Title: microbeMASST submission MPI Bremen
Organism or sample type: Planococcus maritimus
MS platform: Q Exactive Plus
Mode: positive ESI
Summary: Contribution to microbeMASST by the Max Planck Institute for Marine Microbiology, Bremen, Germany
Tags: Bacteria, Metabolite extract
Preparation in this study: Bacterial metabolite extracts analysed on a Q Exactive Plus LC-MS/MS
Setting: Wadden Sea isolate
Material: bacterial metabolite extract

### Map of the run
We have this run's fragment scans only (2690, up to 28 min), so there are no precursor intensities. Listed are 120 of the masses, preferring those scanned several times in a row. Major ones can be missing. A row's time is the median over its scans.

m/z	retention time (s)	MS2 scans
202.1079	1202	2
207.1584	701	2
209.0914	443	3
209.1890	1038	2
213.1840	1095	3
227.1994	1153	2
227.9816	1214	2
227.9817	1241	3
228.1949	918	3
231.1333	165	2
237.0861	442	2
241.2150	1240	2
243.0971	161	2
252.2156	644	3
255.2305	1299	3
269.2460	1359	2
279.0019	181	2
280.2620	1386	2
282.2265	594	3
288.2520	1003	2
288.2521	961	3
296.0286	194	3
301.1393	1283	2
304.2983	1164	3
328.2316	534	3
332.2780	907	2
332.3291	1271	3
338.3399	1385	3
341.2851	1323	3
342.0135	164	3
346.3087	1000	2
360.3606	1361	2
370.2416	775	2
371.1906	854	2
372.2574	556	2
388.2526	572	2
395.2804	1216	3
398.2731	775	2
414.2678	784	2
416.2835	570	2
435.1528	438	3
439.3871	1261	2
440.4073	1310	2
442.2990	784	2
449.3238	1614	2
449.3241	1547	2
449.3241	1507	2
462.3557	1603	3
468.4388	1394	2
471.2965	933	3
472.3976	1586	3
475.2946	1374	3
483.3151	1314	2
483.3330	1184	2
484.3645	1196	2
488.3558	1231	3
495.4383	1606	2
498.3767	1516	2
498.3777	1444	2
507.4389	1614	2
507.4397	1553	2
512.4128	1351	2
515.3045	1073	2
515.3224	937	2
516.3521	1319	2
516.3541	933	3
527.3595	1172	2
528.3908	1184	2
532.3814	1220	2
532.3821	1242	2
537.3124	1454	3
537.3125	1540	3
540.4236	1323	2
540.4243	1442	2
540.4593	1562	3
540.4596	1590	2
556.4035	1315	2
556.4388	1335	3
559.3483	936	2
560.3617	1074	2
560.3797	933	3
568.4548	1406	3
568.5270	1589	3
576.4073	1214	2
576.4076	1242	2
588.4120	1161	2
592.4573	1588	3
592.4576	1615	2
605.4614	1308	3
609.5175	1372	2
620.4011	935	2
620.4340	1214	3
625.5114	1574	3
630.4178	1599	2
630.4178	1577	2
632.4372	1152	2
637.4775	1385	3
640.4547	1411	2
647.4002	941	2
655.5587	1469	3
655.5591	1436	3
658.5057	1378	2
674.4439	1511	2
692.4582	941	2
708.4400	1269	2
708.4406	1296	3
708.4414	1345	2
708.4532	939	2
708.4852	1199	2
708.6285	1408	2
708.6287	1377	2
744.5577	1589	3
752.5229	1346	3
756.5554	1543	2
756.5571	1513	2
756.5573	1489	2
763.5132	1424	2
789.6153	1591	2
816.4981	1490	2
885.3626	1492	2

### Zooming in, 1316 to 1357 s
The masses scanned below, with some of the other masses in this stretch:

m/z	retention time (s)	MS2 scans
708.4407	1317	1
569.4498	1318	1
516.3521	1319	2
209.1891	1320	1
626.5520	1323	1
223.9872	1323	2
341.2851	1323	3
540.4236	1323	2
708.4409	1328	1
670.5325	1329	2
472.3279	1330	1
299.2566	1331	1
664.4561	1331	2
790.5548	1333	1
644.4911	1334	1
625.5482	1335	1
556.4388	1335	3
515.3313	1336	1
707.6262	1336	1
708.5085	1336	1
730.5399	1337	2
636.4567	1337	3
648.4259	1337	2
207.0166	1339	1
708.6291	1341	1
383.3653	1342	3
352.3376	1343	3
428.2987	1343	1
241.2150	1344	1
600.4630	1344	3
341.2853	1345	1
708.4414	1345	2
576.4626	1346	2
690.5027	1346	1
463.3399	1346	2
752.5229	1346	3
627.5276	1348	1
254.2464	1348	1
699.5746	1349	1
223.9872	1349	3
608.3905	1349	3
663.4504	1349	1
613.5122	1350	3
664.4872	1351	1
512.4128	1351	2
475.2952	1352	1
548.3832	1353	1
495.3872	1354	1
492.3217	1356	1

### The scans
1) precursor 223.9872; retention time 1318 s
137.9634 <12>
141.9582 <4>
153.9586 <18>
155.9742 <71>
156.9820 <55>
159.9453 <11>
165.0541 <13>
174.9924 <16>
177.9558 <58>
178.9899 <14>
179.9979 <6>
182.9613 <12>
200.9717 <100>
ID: Reads as inorganic or metal-containing ion. Estimated probability 0.80.

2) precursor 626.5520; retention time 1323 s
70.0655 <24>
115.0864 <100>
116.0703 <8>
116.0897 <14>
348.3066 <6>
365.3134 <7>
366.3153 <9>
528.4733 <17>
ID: [M+H]+ of C37H72N2O5; a weak lead is 5-amino-2-(9-tridecanoyloxynonadecanoylamino)pentanoic acid, CCCCCCCCCCCCC(=O)OC(CCCCCCCCCC)CCCCCCCC(=O)NC(CCCN)C(=O)O or something close to it. Estimated probability 0.52. Class: Carboxylic acids and derivatives. The selected precursor is its M+1 isotope peak.

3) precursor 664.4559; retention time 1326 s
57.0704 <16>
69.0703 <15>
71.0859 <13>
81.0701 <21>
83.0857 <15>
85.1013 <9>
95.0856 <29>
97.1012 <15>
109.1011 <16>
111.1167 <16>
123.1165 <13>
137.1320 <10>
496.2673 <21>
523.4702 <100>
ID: Low-mass fragments fit 137.1320 C10H17+, 123.1165 C9H15+, 111.1167 C8H15+, 109.1011 C8H13+, 97.1012 C7H13+, 95.0856 C7H11+, 85.1013 C6H13+, 83.0857 C6H11+, 81.0701 C6H9+, 71.0859 C5H11+, 69.0703 C5H9+, 57.0704 C4H9+.

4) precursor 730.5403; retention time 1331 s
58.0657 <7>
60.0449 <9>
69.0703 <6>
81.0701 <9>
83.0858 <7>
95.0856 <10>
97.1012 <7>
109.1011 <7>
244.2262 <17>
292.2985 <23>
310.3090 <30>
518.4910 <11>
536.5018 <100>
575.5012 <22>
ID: Low-mass fragments fit 109.1011 C8H13+, 97.1012 C7H13+, 95.0856 C7H11+, 83.0858 C6H11+, 81.0701 C6H9+, 69.0703 C5H9+, 60.0449 C2H6NO+, 58.0657 C3H8N+. Ranked ion formulas (unconfirmed): C40H76NO10+, score 0.29.

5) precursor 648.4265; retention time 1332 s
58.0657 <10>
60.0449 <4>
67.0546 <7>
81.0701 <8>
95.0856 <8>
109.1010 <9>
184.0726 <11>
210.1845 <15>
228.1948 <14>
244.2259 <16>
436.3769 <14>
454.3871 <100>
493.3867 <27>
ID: Low-mass fragments fit 109.1010 C8H13+, 95.0856 C7H11+, 81.0701 C6H9+, 67.0546 C5H7+, 58.0657 C3H8N+. Ranked ion formulas (unconfirmed): C33H62NO11+, score 0.17.

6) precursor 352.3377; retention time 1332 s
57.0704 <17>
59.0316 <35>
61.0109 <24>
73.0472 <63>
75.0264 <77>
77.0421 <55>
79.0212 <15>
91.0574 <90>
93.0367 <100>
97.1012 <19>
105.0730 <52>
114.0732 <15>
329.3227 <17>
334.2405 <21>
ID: Low-mass fragments fit 97.1012 C7H13+.

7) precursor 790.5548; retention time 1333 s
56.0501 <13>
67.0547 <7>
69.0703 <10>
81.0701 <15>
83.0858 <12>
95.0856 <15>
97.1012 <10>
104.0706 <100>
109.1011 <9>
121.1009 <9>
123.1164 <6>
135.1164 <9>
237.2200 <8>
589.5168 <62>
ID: Likely the lipid PS 36:1 (C42H80NO10P, [M+H]+). Estimated probability 0.85.
Peak assignments: 56.0501 = C3H6N+; 67.0547 = C5H7+; 69.0703 = C5H9+; 81.0701 = C6H9+; 83.0858 = C6H11+; 95.0856 = C7H11+; 97.1012 = C7H13+; 104.0706 = C4H10NO2+; 109.1011 = C8H13+; 121.1009 = C9H13+; 123.1164 = C9H15+; 135.1164 = C10H15+; 237.2200 = C16H29O+; 589.5168 = C38H69O4+

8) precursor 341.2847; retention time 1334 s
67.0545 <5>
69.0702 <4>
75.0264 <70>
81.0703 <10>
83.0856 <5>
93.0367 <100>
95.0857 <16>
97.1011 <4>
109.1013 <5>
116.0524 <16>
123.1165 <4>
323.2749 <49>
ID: Losses from the precursor: H2O to 323.2749. Low-mass fragments fit 95.0857 C7H11+, 83.0856 C6H11+, 81.0703 C6H9+.

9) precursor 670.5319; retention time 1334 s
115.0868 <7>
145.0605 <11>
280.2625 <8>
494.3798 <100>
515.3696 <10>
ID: Likely formula C37H68N2O7 ([M+NH4]+, ion C37H72N3O7+). Estimated probability 0.87. Class: Carboxylic acids and derivatives. A better scan would help confirm this.
Peak assignments: 115.0868 = C5H11N2O+; 145.0605 = C5H9N2O3+; 280.2625 = C18H34NO+; 494.3798 = C24H52N3O7+; 515.3696 = C27H51N2O7+

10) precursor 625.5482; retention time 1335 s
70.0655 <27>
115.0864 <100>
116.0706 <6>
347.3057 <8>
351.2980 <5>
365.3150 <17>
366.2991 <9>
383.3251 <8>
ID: Likely formula C37H72N2O5 ([M+H]+, ion C37H73N2O5+). Estimated probability 1.00. Class: Carboxylic acids and derivatives.
Candidates for C37H72N2O5 [M+H]+, with the chance of each: Ornithine-containing lipid, CC(C)CCCCCCCCCCCC(=O)OC(CCCCCCCCCCCC(C)C)CC(=O)NC(CCCN)C(=O)O 19%; CCCCCCCCCCCCCCC(CC(=O)NC(CCCN)C(=O)O)OC(=O)CCCCCCCCCCCC(C)C (in silico) 5%; not listed 76%
Peak assignments: 70.0655 = C4H8N+; 115.0864 = C5H11N2O+; 116.0706 = C5H10NO2+; 365.3150 = C22H41N2O2+; 366.2991 = C22H40NO3+; 383.3251 = C22H43N2O3+

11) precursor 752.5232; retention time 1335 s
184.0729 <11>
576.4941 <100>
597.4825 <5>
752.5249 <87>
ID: Losses from the precursor: C6H8O6 to 576.4941. Ranked ion formulas (unconfirmed): C37H74N3O12+, score 0.26; C40H75NNaO10+, score 0.19.

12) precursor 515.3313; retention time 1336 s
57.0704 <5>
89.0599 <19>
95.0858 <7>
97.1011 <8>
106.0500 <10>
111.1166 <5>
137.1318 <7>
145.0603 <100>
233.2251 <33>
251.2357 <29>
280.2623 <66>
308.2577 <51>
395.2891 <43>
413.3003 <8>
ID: Likely formula C26H46N2O8 ([M+H]+, ion C26H47N2O8+). Estimated probability 0.81.
Peak assignments: 57.0704 = C4H9+; 89.0599 = C4H9O2+; 95.0858 = C7H11+; 97.1011 = C7H13+; 106.0500 = C3H8NO3+; 111.1166 = C8H15+; 137.1318 = C10H17+; 145.0603 = C5H9N2O3+; 233.2251 = C17H29+; 251.2357 = C17H31O+; 280.2623 = C18H34NO+; 308.2577 = C19H34NO2+; 395.2891 = C22H39N2O4+; 413.3003 = C22H41N2O5+

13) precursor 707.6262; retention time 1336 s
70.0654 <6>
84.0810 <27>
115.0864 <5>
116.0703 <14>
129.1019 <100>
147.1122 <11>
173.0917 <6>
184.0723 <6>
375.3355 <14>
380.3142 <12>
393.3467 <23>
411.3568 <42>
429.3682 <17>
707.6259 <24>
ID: Tentative composition C43H83N2O5+. Estimated probability 0.78.
Peak assignments: 70.0654 = C4H8N+; 84.0810 = C5H10N+; 115.0864 = C5H11N2O+; 116.0703 = C5H10NO2+; 129.1019 = C6H13N2O+; 147.1122 = C6H15N2O2+; 173.0917 = C7H13N2O3+; 375.3355 = C24H43N2O+; 380.3142 = C23H42NO3+; 393.3467 = C24H45N2O2+; 411.3568 = C24H47N2O3+; 429.3682 = C24H49N2O4+; 707.6259 = C43H83N2O5+ (precursor)

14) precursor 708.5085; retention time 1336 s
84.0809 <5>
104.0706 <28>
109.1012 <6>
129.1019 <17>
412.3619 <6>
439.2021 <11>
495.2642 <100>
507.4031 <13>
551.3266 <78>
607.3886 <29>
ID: Low-mass fragments fit 129.1019 C6H13N2O+, 109.1012 C8H13+, 104.0706 C4H10NO2+, 84.0809 C5H10N+.

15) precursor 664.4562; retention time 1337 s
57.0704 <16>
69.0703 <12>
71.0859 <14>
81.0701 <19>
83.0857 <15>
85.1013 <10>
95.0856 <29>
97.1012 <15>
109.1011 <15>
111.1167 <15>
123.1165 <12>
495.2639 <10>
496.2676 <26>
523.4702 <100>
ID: Low-mass fragments fit 123.1165 C9H15+, 111.1167 C8H15+, 109.1011 C8H13+, 97.1012 C7H13+, 95.0856 C7H11+, 85.1013 C6H13+, 83.0857 C6H11+, 81.0701 C6H9+, 71.0859 C5H11+, 69.0703 C5H9+, 57.0704 C4H9+.

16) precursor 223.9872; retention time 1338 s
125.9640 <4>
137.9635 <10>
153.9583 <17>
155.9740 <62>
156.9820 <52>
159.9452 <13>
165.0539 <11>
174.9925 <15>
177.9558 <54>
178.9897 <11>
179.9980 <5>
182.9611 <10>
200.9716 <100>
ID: Reads as inorganic or metal-containing ion. Estimated probability 0.80.

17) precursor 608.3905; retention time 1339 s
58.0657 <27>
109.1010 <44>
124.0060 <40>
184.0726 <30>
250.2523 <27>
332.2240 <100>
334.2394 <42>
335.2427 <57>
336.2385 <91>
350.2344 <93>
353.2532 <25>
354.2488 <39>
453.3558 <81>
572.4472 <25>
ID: The ion is C30H59NO9P+. Estimated probability 0.97. Class: Glycerophospholipids. A better scan would help confirm this.
Peak assignments: 58.0657 = C3H8N+; 109.1010 = C8H13+; 184.0726 = C5H15NO4P+; 250.2523 = C17H32N+; 335.2427 = C17H35O6+; 336.2385 = C16H34NO6+; 453.3558 = C27H49O5+

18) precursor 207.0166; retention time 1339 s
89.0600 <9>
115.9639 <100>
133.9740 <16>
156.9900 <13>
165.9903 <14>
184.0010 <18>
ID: Reads as inorganic or metal-containing ion. Estimated probability 0.80.

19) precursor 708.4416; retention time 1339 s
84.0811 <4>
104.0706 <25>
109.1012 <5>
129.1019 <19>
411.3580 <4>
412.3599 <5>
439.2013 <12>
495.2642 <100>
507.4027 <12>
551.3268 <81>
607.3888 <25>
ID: Low-mass fragments fit 129.1019 C6H13N2O+, 104.0706 C4H10NO2+.

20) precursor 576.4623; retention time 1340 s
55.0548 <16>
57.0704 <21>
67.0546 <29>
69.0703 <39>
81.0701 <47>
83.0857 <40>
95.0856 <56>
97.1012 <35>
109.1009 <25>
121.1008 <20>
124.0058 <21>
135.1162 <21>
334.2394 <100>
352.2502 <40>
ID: Likely formula C32H65NO5S ([M+H]+, ion C32H66NO5S+). Estimated probability 0.92. Class: Fatty Acyls. A better scan would help confirm this.
Peak assignments: 55.0548 = C4H7+; 57.0704 = C4H9+; 67.0546 = C5H7+; 69.0703 = C5H9+; 81.0701 = C6H9+; 83.0857 = C6H11+; 95.0856 = C7H11+; 97.1012 = C7H13+; 109.1009 = C8H13+; 121.1008 = C9H13+; 124.0058 = C2H6NO3S+; 135.1162 = C10H15+; 334.2394 = C17H36NO3S+; 352.2502 = C17H38NO4S+

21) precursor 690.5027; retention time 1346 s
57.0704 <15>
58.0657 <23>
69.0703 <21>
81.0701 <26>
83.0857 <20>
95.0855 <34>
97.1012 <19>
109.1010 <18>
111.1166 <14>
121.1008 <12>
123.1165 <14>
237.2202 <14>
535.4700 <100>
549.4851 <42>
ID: The ion is C37H73NO8P+. Estimated probability 1.00.
Peak assignments: 57.0704 = C4H9+; 58.0657 = C3H8N+; 69.0703 = C5H9+; 81.0701 = C6H9+; 83.0857 = C6H11+; 95.0855 = C7H11+; 97.1012 = C7H13+; 109.1010 = C8H13+; 111.1166 = C8H15+; 121.1008 = C9H13+; 123.1165 = C9H15+; 237.2202 = C16H29O+; 535.4700 = C34H63O4+; 549.4851 = C35H65O4+

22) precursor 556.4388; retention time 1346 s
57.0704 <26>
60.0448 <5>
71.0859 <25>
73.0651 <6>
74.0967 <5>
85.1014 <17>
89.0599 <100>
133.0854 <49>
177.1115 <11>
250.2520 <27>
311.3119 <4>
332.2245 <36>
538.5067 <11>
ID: The ion is C32H62NO4S+. Estimated probability 1.00.
Candidates for C32H63NO5S [M+H-H2O]+, with the chance of each: CCCCCCCCCCCCC=CC(O)C(CS(=O)(=O)O)NC(=O)CCCCCCCCCCCCCC 25%; not listed 75%
Peak assignments: 57.0704 = C4H9+; 60.0448 = C2H6NO+; 71.0859 = C5H11+; 73.0651 = C4H9O+; 74.0967 = C4H12N+; 85.1014 = C6H13+; 250.2520 = C17H32N+; 332.2245 = C17H34NO3S+

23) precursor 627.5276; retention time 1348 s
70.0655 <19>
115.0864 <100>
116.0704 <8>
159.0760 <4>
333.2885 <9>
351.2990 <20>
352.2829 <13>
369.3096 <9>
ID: Likely formula C36H70N2O6 ([M+H]+, ion C36H71N2O6+). Estimated probability 0.92.
Peak assignments: 70.0655 = C4H8N+; 115.0864 = C5H11N2O+; 116.0704 = C5H10NO2+; 159.0760 = C6H11N2O3+; 333.2885 = C21H37N2O+; 351.2990 = C21H39N2O2+; 352.2829 = C21H38NO3+; 369.3096 = C21H41N2O3+

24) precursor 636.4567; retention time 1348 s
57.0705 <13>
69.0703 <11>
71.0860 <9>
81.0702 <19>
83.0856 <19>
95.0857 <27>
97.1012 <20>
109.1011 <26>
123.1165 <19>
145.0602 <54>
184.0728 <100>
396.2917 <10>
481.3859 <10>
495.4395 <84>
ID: The ion is C33H67NO8P+. Estimated probability 1.00.
Peak assignments: 57.0705 = C4H9+; 69.0703 = C5H9+; 71.0860 = C5H11+; 81.0702 = C6H9+; 83.0856 = C6H11+; 95.0857 = C7H11+; 97.1012 = C7H13+; 109.1011 = C8H13+; 123.1165 = C9H15+; 184.0728 = C5H15NO4P+; 495.4395 = C31H59O4+

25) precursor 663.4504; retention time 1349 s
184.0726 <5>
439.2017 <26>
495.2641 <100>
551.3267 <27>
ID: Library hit: Tris(2,4-di-tert-butylphenyl)phosphate; C42H63O4P; [M+H]+; CC(C)(C)c1ccc(OP(=O)(Oc2ccc(C(C)(C)C)cc2C(C)(C)C)Oc2ccc(C(C)(C)C)cc2C(C)(C)C)c(C(C)(C)C)c1.
Peak assignments: 439.2017 = C26H32O4P+; 495.2641 = C30H40O4P+; 551.3267 = C34H48O4P+

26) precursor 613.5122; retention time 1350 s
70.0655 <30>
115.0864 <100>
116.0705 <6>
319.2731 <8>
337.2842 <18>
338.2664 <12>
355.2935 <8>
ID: Likely formula C35H68N2O6 ([M+H]+, ion C35H69N2O6+). Estimated probability 0.99.
Candidates for C35H68N2O6 [M+H]+, with the chance of each: CC(C)CCCCCCCCCC(O)CC(=O)OC(CCCCCCCCCC(C)C)CC(=O)NC(CCCN)C(=O)O (in silico) 13%; not listed 87%
Peak assignments: 70.0655 = C4H8N+; 115.0864 = C5H11N2O+; 116.0705 = C5H10NO2+; 319.2731 = C20H35N2O+; 337.2842 = C20H37N2O2+

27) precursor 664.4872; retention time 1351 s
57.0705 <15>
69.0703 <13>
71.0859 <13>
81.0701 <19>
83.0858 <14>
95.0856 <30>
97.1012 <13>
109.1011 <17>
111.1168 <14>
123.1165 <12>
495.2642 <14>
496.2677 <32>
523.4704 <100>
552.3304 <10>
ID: phosphatidylethanolamine; PE 30:0; C35H70NO8P; [M+H]+.
Peak assignments: 57.0705 = C4H9+; 69.0703 = C5H9+; 71.0859 = C5H11+; 81.0701 = C6H9+; 83.0858 = C6H11+; 95.0856 = C7H11+; 97.1012 = C7H13+; 109.1011 = C8H13+; 111.1168 = C8H15+; 123.1165 = C9H15+; 523.4704 = C33H63O4+

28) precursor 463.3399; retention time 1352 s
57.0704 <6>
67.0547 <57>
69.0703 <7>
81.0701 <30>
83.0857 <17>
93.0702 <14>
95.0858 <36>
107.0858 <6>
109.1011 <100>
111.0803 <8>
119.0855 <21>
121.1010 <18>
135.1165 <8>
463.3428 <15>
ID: The ion is C28H47O5+. Estimated probability 0.93.
Peak assignments: 57.0704 = C4H9+; 67.0547 = C5H7+; 69.0703 = C5H9+; 81.0701 = C6H9+; 83.0857 = C6H11+; 93.0702 = C7H9+; 95.0858 = C7H11+; 107.0858 = C8H11+; 109.1011 = C8H13+; 111.0803 = C7H11O+; 119.0855 = C9H11+; 121.1010 = C9H13+; 135.1165 = C10H15+; 463.3428 = C28H47O5+ (precursor)

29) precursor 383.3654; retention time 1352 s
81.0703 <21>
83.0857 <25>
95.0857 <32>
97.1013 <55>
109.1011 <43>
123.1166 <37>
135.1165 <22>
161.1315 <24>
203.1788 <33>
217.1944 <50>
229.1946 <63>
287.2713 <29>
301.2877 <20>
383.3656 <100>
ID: The ion is C28H47+. Estimated probability 0.97.
Peak assignments: 81.0703 = C6H9+; 83.0857 = C6H11+; 95.0857 = C7H11+; 97.1013 = C7H13+; 109.1011 = C8H13+; 123.1166 = C9H15+; 135.1165 = C10H15+; 161.1315 = C12H17+; 203.1788 = C15H23+; 217.1944 = C16H25+; 229.1946 = C17H25+; 301.2877 = C22H37+ (loss of C6H10); 383.3656 = C28H47+ (precursor)

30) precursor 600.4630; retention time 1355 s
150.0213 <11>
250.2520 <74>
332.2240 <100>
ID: The ion is C34H66NO5S+. Estimated probability 0.91.
Candidates, with the chance of each: Flavocristamide A, CC(C)CCCCCCCCCC=CC(O)C(CS(=O)(=O)O)NC(=O)CC(O)CCCCCCCCCCCC(C)C as [M+H-H2O]+ 19%; CCCCCCCC=CCCCCCCCC(=O)NC(CS(=O)(=O)O)C(O)C=CCCCCCCCCCCCC as [M+H]+ 5%; not listed 76%
Peak assignments: 150.0213 = C4H8NO3S+; 250.2520 = C17H32N+; 332.2240 = C17H34NO3S+

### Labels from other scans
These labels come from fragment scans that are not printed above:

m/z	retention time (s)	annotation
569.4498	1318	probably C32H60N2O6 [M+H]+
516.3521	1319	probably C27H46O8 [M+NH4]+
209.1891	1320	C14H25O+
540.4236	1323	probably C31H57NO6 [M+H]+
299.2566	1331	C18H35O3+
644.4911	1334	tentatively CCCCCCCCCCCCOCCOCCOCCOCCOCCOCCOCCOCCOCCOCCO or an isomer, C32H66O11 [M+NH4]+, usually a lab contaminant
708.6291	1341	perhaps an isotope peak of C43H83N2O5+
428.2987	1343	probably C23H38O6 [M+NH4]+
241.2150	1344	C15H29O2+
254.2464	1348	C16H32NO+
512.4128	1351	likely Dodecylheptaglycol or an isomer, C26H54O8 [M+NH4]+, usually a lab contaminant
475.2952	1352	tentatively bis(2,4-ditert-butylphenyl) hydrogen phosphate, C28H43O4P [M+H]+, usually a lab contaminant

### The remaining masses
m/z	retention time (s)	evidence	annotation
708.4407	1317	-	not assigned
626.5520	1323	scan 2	perhaps an isotope peak of C37H73N2O5+
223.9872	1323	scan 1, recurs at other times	probably an inorganic or metal-containing ion (perhaps background, or a peak's tail)
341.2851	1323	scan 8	not assigned
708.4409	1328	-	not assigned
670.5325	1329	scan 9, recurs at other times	probably C37H68N2O7 [M+NH4]+ (perhaps background, or a peak's tail)
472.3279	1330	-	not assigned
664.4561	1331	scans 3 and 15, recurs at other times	not assigned (perhaps background, or a peak's tail)
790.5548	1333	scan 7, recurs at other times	likely PS 36:1, C42H80NO10P [M+H]+ (perhaps background, or a peak's tail)
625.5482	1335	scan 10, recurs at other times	probably C37H72N2O5 [M+H]+ (perhaps background, or a peak's tail)
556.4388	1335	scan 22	C32H62NO4S+, in a PEG-type series, so probably a contaminant
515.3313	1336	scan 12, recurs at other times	probably C26H46N2O8 [M+H]+ (perhaps background, or a peak's tail)
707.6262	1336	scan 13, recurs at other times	tentatively C43H83N2O5+ (perhaps background, or a peak's tail)
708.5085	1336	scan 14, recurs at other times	not assigned (perhaps background, or a peak's tail)
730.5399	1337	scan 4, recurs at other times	not assigned (perhaps background, or a peak's tail)
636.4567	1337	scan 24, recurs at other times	C33H67NO8P+ (perhaps background, or a peak's tail)
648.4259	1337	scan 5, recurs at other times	not assigned (perhaps background, or a peak's tail)
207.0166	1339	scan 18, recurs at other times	probably an inorganic or metal-containing ion (perhaps background, or a peak's tail)
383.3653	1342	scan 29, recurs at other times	C28H47+ (perhaps background, or a peak's tail)
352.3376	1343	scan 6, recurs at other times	not assigned (perhaps background, or a peak's tail)
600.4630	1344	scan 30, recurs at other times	C34H66NO5S+ (perhaps background, or a peak's tail)
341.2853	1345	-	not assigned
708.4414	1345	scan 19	not assigned
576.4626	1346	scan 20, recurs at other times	probably C32H65NO5S [M+H]+ (perhaps background, or a peak's tail)
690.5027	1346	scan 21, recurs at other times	C37H73NO8P+ (perhaps background, or a peak's tail)
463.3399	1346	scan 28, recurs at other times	C28H47O5+ (perhaps background, or a peak's tail)
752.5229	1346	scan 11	not assigned
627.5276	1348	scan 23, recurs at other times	probably C36H70N2O6 [M+H]+ (perhaps background, or a peak's tail)
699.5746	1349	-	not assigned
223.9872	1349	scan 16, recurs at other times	probably an inorganic or metal-containing ion (perhaps background, or a peak's tail)
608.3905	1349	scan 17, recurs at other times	probably C30H59NO9P+ (perhaps background, or a peak's tail)
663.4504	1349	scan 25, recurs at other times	putatively Tris(2,4-di-tert-butylphenyl)phosphate, C42H63O4P [M+H]+, usually a lab contaminant (perhaps background, or a peak's tail)
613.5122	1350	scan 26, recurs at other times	probably C35H68N2O6 [M+H]+ (perhaps background, or a peak's tail)
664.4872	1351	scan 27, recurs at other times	PE 30:0, C35H70NO8P [M+H]+ (perhaps background, or a peak's tail)
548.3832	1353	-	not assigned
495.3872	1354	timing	probably [M+H]+ of the molecule that gives 512.4128 (likely Dodecylheptaglycol or an isomer), usually a lab contaminant
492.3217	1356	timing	probably [M+NH4]+ of the molecule that gives 475.2952 (C28H43O4P), usually a lab contaminant

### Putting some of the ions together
- At 1351 s, 2 masses probably come from one molecule, likely Dodecylheptaglycol or an isomer (C26H54O8), usually a lab contaminant: 512.4128 [M+NH4]+ and 495.3872 [M+H]+.
- At 1352 s, 2 masses probably come from one molecule, tentatively bis(2,4-ditert-butylphenyl) hydrogen phosphate (C28H43O4P), usually a lab contaminant: 475.2952 [M+H]+ and 492.3217 [M+NH4]+.